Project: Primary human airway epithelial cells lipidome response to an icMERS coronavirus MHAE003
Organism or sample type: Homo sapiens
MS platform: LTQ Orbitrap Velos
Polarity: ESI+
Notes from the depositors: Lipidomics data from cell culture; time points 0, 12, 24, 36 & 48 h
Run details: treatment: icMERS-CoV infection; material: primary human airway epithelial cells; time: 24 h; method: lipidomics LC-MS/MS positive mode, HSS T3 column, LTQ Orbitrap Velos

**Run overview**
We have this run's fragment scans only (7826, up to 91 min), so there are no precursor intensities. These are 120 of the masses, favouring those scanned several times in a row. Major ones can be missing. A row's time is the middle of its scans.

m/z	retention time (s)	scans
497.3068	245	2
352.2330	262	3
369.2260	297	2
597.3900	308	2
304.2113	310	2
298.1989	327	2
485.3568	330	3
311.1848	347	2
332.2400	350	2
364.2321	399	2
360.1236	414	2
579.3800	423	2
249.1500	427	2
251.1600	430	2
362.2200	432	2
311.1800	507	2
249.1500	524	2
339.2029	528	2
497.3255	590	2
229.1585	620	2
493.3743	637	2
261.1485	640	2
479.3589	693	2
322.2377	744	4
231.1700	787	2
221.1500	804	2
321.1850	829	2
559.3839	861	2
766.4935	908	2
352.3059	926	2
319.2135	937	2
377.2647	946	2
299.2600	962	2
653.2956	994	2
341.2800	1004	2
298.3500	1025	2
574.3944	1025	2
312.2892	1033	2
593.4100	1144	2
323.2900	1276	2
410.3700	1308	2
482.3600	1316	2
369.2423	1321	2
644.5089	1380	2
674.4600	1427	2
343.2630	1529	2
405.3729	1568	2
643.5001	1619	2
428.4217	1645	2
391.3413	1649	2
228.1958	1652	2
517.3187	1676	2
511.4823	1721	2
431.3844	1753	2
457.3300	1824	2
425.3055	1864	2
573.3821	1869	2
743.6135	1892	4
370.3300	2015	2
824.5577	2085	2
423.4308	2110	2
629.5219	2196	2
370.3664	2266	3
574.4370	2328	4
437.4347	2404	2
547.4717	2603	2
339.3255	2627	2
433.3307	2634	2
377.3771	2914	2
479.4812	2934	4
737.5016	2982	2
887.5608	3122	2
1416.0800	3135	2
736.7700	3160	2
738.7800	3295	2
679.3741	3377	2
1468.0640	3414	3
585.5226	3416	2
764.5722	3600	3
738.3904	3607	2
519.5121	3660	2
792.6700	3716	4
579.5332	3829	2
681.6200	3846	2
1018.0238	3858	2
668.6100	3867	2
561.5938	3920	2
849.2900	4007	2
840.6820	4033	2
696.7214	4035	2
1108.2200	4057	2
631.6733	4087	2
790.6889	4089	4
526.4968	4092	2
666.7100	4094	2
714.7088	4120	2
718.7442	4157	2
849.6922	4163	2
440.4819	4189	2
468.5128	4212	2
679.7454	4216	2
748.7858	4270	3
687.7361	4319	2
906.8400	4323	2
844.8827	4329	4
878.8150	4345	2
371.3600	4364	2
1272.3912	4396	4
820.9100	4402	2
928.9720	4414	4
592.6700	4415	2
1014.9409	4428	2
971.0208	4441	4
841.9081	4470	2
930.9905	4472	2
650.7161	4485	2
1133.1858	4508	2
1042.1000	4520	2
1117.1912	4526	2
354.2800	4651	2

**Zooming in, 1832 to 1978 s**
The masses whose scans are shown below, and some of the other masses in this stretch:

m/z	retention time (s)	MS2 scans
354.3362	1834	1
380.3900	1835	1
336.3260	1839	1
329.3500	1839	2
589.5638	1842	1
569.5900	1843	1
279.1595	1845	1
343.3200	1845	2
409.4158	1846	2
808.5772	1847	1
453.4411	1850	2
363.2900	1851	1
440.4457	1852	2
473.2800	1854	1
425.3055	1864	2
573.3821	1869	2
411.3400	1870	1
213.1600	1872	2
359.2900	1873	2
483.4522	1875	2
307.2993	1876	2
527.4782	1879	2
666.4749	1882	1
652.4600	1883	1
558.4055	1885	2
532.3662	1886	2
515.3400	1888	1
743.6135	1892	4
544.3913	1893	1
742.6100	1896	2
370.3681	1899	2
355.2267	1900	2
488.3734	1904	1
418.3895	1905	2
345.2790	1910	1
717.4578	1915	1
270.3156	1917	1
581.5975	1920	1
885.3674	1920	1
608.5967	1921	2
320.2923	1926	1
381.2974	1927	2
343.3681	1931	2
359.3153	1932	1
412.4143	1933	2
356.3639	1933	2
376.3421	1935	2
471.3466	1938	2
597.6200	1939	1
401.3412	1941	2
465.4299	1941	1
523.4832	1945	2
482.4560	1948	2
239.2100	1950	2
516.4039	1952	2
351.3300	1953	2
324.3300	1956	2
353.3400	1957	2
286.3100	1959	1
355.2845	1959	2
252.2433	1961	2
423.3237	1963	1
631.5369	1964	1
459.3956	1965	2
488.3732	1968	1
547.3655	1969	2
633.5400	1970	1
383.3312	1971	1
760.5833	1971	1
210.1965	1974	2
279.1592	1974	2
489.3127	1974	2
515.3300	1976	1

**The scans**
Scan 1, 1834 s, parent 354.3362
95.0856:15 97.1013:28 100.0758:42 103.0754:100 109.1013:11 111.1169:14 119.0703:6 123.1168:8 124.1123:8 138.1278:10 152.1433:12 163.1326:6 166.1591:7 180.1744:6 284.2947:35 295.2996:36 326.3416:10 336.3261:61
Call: Composition C22H44NO2+; not identified further.
Peak assignments:
- 336.3261 C22H42NO+ (loss of H2O)
- 326.3416 C21H44NO+ (loss of CO)
- 295.2996 C20H39O+ (loss of C2H5NO)
- 284.2947 C18H38NO+ (loss of C4H6O)
- 180.1744 C12H22N+
- 166.1591 C11H20N+
- 152.1433 C10H18N+
- 138.1278 C9H16N+
- 124.1123 C8H14N+
- 123.1168 C9H15+
- 111.1169 C8H15+
- 109.1013 C8H13+
- 103.0754 C5H11O2+
- 100.0758 C5H10NO+
- 97.1013 C7H13+
- 95.0856 C7H11+

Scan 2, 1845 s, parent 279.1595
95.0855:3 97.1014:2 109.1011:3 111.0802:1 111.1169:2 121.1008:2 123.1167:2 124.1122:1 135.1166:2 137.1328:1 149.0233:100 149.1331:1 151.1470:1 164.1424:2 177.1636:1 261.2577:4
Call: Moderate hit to Dibutyl phthalate, CCCCOC(=O)c1ccccc1C(=O)OCCCC; C16H22O4 as [M+H]+. The formula is firmer than the structure. Belongs to Benzene and substituted derivatives.
Peak assignments:
- 149.0233 C8H5O3+
- 137.1328 C10H17+
- 135.1166 C10H15+
- 123.1167 C9H15+
- 121.1008 C9H13+
- 109.1011 C8H13+
- 95.0855 C7H11+

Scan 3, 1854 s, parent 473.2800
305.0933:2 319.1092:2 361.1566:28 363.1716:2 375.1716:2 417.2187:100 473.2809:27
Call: Likely formula C28H41O4P ([M+H]+, ion C28H42O4P+). Class: Organic phosphoric acids and derivatives.
Possible structures for C28H41O4P [M+H]+ (probability):
- CC(C)(C)c1cc2c(c(C(C)(C)C)c1)OP(=O)(O)Oc1c-2cc(C(C)(C)C)cc1C(C)(C)C: 49%
- CCCc1cc2c(c(C(C)(C)C)c1)OP(=O)(O)Oc1c(cc(CCC)cc1C(C)(C)C)CC2: 3%
- none of these: 48%
Peak assignments:
- 473.2809 precursor
- 417.2187 C24H34O4P+ (loss of C4H8)
- 361.1566 C20H26O4P+

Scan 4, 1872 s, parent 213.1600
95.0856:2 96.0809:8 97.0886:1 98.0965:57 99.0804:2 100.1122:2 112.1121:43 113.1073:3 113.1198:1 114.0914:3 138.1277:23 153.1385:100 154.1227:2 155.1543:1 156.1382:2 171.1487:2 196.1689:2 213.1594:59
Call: Likely formula C11H20N2O2 ([M+H]+, ion C11H21N2O2+).
Peak assignments:
- 213.1594 precursor
- 153.1385 C9H17N2+ (loss of C2H4O2)
- 138.1277 C9H16N+ (loss of C2H5NO2)
- 112.1121 C7H14N+
- 98.0965 C6H12N+
- 96.0809 C6H10N+

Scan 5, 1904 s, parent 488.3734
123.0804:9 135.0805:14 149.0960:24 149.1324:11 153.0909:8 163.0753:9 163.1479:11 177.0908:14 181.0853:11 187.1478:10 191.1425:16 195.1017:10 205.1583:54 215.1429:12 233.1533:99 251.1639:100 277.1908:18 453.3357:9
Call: Likely formula C30H46O4 ([M+NH4]+, ion C30H50NO4+).
Peak assignments:
- 453.3357 C30H45O3+ (loss of H2O + NH3)
- 251.1639 C15H23O3+
- 233.1533 C15H21O2+
- 215.1429 C15H19O+
- 205.1583 C14H21O+
- 195.1017 C11H15O3+
- 191.1425 C13H19O+
- 187.1478 C14H19+
- 181.0853 C10H13O3+
- 177.0908 C11H13O2+
- 163.1479 C12H19+
- 163.0753 C10H11O2+
- 153.0909 C9H13O2+
- 149.1324 C11H17+
- 149.0960 C10H13O+
- 135.0805 C9H11O+
- 123.0804 C8H11O+

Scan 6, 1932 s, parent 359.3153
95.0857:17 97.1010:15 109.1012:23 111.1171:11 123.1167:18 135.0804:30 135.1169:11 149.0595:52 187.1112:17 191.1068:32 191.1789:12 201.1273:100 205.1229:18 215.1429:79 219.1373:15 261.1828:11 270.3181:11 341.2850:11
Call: Composition C21H43O4+; not identified further.

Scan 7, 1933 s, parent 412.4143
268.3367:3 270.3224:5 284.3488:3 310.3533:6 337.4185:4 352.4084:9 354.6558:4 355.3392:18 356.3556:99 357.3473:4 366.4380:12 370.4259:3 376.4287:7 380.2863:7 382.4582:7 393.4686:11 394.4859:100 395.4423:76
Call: Ion formula probably C26H54NO2+.

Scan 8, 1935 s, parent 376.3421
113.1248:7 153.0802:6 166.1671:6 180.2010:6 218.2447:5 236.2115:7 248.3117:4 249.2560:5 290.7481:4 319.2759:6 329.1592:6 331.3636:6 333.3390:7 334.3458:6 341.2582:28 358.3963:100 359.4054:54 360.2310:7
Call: Ion formula probably C21H46NO4+. This ion alone may not settle the call.

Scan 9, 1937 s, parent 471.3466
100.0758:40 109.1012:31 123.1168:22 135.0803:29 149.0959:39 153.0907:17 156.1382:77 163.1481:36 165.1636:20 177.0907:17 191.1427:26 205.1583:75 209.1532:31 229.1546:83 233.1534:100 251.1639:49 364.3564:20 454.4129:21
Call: Likely formula C30H46O4 ([M+H]+, ion C30H47O4+).
Peak assignments:
- 251.1639 C15H23O3+
- 233.1534 C15H21O2+
- 209.1532 C13H21O2+
- 205.1583 C14H21O+
- 191.1427 C13H19O+
- 177.0907 C11H13O2+
- 165.1636 C12H21+
- 163.1481 C12H19+
- 153.0907 C9H13O2+
- 149.0959 C10H13O+
- 135.0803 C9H11O+
- 123.1168 C9H15+
- 109.1012 C8H13+

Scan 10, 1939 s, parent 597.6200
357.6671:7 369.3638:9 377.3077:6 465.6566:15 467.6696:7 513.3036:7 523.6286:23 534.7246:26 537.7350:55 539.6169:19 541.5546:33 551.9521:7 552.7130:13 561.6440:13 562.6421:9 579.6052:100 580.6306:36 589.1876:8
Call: Likely inorganic or metal-containing ion.

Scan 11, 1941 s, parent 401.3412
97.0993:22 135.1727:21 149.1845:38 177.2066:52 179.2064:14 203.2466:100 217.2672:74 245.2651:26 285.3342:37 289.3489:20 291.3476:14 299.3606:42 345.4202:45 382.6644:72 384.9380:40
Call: Composition C27H45O2+; not identified further. This scan alone may not settle the call. Some main peaks are unassigned, so the spectrum may be mixed.

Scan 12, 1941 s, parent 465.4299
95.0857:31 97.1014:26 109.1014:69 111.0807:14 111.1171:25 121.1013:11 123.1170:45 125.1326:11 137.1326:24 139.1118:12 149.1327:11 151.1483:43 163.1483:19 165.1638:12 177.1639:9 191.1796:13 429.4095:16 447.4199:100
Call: Composition C30H57O3+; not identified further.
Peak assignments:
- 447.4199 C30H55O2+ (loss of H2O)
- 429.4095 C30H53O+ (loss of 2 H2O)
- 191.1796 C14H23+
- 177.1639 C13H21+
- 165.1638 C12H21+
- 163.1483 C12H19+
- 151.1483 C11H19+
- 149.1327 C11H17+
- 139.1118 C9H15O+
- 137.1326 C10H17+
- 125.1326 C9H17+
- 123.1170 C9H15+
- 121.1013 C9H13+
- 111.1171 C8H15+
- 111.0807 C7H11O+
- 109.1014 C8H13+
- 97.1014 C7H13+
- 95.0857 C7H11+

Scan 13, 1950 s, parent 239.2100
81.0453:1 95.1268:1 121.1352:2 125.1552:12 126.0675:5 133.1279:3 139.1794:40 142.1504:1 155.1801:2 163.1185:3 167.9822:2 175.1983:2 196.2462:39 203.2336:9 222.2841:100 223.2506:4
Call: Composition C14H27N2O+; not identified further. This scan alone may not settle the call. Some main peaks are unassigned, so the spectrum may be mixed.

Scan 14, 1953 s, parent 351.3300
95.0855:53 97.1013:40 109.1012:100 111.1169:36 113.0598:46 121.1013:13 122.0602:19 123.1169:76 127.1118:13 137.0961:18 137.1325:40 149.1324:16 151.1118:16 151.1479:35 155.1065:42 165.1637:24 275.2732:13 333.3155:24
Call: Small ions: 151.1479 C11H19+, 149.1324 C11H17+, 137.1325 C10H17+, 123.1169 C9H15+, 121.1013 C9H13+, 111.1169 C8H15+, 109.1012 C8H13+, 97.1013 C7H13+, 95.0855 C7H11+. Formula: undetermined. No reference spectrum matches.

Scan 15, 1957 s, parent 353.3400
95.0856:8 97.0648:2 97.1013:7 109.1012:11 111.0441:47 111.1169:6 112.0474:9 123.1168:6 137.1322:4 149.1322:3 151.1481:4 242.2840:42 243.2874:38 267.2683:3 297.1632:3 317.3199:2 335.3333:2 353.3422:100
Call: Small ions: 151.1481 C11H19+, 149.1322 C11H17+, 137.1322 C10H17+, 123.1168 C9H15+, 111.1169 C8H15+, 109.1012 C8H13+, 97.1013 C7H13+, 95.0856 C7H11+. Formula: undetermined. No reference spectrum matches.

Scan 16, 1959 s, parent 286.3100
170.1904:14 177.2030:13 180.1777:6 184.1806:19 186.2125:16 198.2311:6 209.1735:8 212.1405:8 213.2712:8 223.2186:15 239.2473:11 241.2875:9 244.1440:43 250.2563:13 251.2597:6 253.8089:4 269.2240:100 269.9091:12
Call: Ion formula probably C18H40NO+. Some main peaks are unassigned, so the spectrum may be mixed.

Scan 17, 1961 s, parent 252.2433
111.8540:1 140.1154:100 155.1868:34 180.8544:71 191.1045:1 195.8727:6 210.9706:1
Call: Ion formula probably C15H30N3+. This scan alone may not settle the call. Some main peaks are unassigned, so the spectrum may be mixed.

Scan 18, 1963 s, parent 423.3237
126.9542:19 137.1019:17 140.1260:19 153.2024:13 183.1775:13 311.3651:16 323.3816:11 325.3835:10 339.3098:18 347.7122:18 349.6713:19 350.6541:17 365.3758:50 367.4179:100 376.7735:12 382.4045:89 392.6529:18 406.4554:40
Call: Ion formula probably C27H44NaO2+. This ion alone may not settle the call. Some main peaks are unassigned, so the spectrum may be mixed.

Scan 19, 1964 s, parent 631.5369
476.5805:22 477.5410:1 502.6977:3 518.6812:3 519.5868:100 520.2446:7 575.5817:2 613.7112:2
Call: Likely inorganic or metal-containing ion. This scan alone may not settle the call.

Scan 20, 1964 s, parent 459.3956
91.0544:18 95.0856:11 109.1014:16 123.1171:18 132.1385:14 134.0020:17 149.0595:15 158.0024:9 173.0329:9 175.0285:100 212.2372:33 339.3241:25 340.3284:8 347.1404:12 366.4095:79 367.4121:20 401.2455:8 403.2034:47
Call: Small ions: 132.1385 C7H18NO+, 123.1171 C9H15+, 109.1014 C8H13+, 95.0856 C7H11+, 91.0544 C7H7+. Commonly read as 91.0544 (benzyl or tropylium), though other structures fit. Formula: undetermined. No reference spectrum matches.

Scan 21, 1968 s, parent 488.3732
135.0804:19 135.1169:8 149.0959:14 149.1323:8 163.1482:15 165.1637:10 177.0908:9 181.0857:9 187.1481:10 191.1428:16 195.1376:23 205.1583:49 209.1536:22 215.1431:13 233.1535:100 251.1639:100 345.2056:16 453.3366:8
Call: Composition C30H50NO4+; not identified further.
Peak assignments:
- 453.3366 C30H45O3+ (loss of H2O + NH3)
- 345.2056 C21H29O4+
- 251.1639 C15H23O3+
- 233.1535 C15H21O2+
- 215.1431 C15H19O+
- 209.1536 C13H21O2+
- 205.1583 C14H21O+
- 195.1376 C12H19O2+
- 191.1428 C13H19O+
- 187.1481 C14H19+
- 181.0857 C10H13O3+
- 177.0908 C11H13O2+
- 165.1637 C12H21+
- 163.1482 C12H19+
- 149.1323 C11H17+
- 149.0959 C10H13O+
- 135.1169 C10H15+
- 135.0804 C9H11O+

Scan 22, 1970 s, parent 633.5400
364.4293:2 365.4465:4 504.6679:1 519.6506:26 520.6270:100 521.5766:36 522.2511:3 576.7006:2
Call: Likely inorganic or metal-containing ion.

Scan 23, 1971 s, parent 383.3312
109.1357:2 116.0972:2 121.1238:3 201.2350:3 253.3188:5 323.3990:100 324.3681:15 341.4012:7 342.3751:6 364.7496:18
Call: Ion formula probably C27H43O+. This scan alone may not settle the call. Some main peaks are unassigned, so the spectrum may be mixed.

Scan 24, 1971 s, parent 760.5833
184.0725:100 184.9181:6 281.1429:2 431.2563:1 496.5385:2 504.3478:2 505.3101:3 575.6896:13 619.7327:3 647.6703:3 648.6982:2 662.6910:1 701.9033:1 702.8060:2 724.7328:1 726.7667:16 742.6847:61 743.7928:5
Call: Level 3: PC 34:1 | C42H82NO8P | [M+H]+.
Peak assignments:
- 184.0725 C5H15NO4P+

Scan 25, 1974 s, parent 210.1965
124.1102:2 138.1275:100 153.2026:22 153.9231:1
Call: Likely formula C12H23N3 ([M+H]+, ion C12H24N3+). This scan alone may not settle the call.
Peak assignments:
- 138.1275 C9H16N+ (loss of C3H8N2)

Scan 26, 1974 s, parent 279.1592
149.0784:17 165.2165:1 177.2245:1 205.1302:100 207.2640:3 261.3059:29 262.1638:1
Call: Composition C16H23O4+; not identified further. This scan alone may not settle the call. Some main peaks are unassigned, so the spectrum may be mixed.

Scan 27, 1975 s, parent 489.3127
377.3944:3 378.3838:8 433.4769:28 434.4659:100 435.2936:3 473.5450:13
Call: Ion formula probably C29H46O4P+. This scan alone may not settle the call. Some main peaks are unassigned, so the spectrum may be mixed.

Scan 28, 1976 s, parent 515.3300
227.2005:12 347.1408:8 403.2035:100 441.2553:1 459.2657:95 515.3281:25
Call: Likely formula C31H47O4P ([M+H]+, ion C31H48O4P+). This scan alone may not settle the call.
Peak assignments:
- 515.3281 precursor
- 459.2657 C27H40O4P+ (loss of C4H8)
- 403.2035 C23H32O4P+
- 347.1408 C19H24O4P+

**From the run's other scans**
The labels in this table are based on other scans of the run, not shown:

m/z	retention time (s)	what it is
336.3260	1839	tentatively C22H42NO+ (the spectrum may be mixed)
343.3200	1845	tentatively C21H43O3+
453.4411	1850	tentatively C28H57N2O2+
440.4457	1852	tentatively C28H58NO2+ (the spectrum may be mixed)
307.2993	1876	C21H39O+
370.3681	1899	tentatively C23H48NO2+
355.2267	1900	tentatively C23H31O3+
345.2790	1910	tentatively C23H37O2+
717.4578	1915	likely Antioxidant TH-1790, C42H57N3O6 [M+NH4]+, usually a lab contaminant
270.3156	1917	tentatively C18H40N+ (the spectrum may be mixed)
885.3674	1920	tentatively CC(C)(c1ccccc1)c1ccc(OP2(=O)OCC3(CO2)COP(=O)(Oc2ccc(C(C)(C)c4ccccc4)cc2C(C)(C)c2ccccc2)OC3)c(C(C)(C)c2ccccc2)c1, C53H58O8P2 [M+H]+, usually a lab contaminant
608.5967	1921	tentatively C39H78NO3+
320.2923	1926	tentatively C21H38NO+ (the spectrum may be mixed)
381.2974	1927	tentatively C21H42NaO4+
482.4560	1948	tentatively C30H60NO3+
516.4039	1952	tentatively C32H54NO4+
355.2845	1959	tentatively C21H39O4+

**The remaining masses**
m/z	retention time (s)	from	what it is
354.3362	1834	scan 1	C22H44NO2+
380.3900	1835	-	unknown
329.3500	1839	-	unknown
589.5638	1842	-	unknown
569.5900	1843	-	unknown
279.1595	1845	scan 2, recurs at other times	tentatively Dibutyl phthalate or an isomer, C16H22O4 [M+H]+, usually a lab contaminant (perhaps background, or a peak's tail)
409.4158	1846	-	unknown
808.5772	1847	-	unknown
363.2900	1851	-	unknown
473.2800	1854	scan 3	probably C28H41O4P [M+H]+
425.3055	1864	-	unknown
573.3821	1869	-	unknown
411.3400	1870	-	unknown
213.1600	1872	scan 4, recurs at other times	probably C11H20N2O2 [M+H]+ (perhaps background, or a peak's tail)
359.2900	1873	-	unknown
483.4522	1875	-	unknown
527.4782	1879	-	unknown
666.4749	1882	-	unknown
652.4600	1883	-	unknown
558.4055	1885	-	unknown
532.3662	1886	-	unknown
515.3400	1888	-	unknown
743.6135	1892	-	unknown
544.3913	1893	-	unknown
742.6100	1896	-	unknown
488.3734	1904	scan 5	probably C30H46O4 [M+NH4]+
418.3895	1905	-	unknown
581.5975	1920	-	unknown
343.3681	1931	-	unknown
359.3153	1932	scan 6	probably C21H43O4+
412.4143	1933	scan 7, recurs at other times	tentatively C26H54NO2+ (perhaps background, or a peak's tail)
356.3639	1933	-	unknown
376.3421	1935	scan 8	tentatively C21H46NO4+
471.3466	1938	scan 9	probably C30H46O4 [M+H]+
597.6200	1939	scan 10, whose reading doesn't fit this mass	unknown
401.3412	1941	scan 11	probably C27H45O2+ (the spectrum may be mixed)
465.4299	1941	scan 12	C30H57O3+
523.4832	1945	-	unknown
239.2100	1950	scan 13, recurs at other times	probably C14H27N2O+ (the spectrum may be mixed) (perhaps background, or a peak's tail)
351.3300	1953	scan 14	unknown
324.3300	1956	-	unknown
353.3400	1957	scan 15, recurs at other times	unknown (perhaps background, or a peak's tail)
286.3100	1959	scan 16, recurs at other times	tentatively C18H40NO+ (the spectrum may be mixed) (perhaps background, or a peak's tail)
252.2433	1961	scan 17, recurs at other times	tentatively C15H30N3+ (the spectrum may be mixed) (perhaps background, or a peak's tail)
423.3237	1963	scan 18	tentatively C27H44NaO2+ (the spectrum may be mixed)
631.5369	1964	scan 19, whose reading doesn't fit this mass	unknown
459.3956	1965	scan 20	unknown
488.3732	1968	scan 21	C30H50NO4+
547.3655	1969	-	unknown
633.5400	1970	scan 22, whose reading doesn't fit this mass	unknown
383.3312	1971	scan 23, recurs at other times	tentatively C27H43O+ (the spectrum may be mixed) (perhaps background, or a peak's tail)
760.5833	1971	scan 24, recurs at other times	PC 34:1, C42H82NO8P [M+H]+ (perhaps background, or a peak's tail)
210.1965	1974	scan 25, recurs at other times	probably C12H23N3 [M+H]+ (perhaps background, or a peak's tail)
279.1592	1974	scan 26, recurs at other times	probably C16H23O4+ (the spectrum may be mixed) (perhaps background, or a peak's tail)
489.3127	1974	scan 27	tentatively C29H46O4P+ (the spectrum may be mixed)
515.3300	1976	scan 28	probably C31H47O4P [M+H]+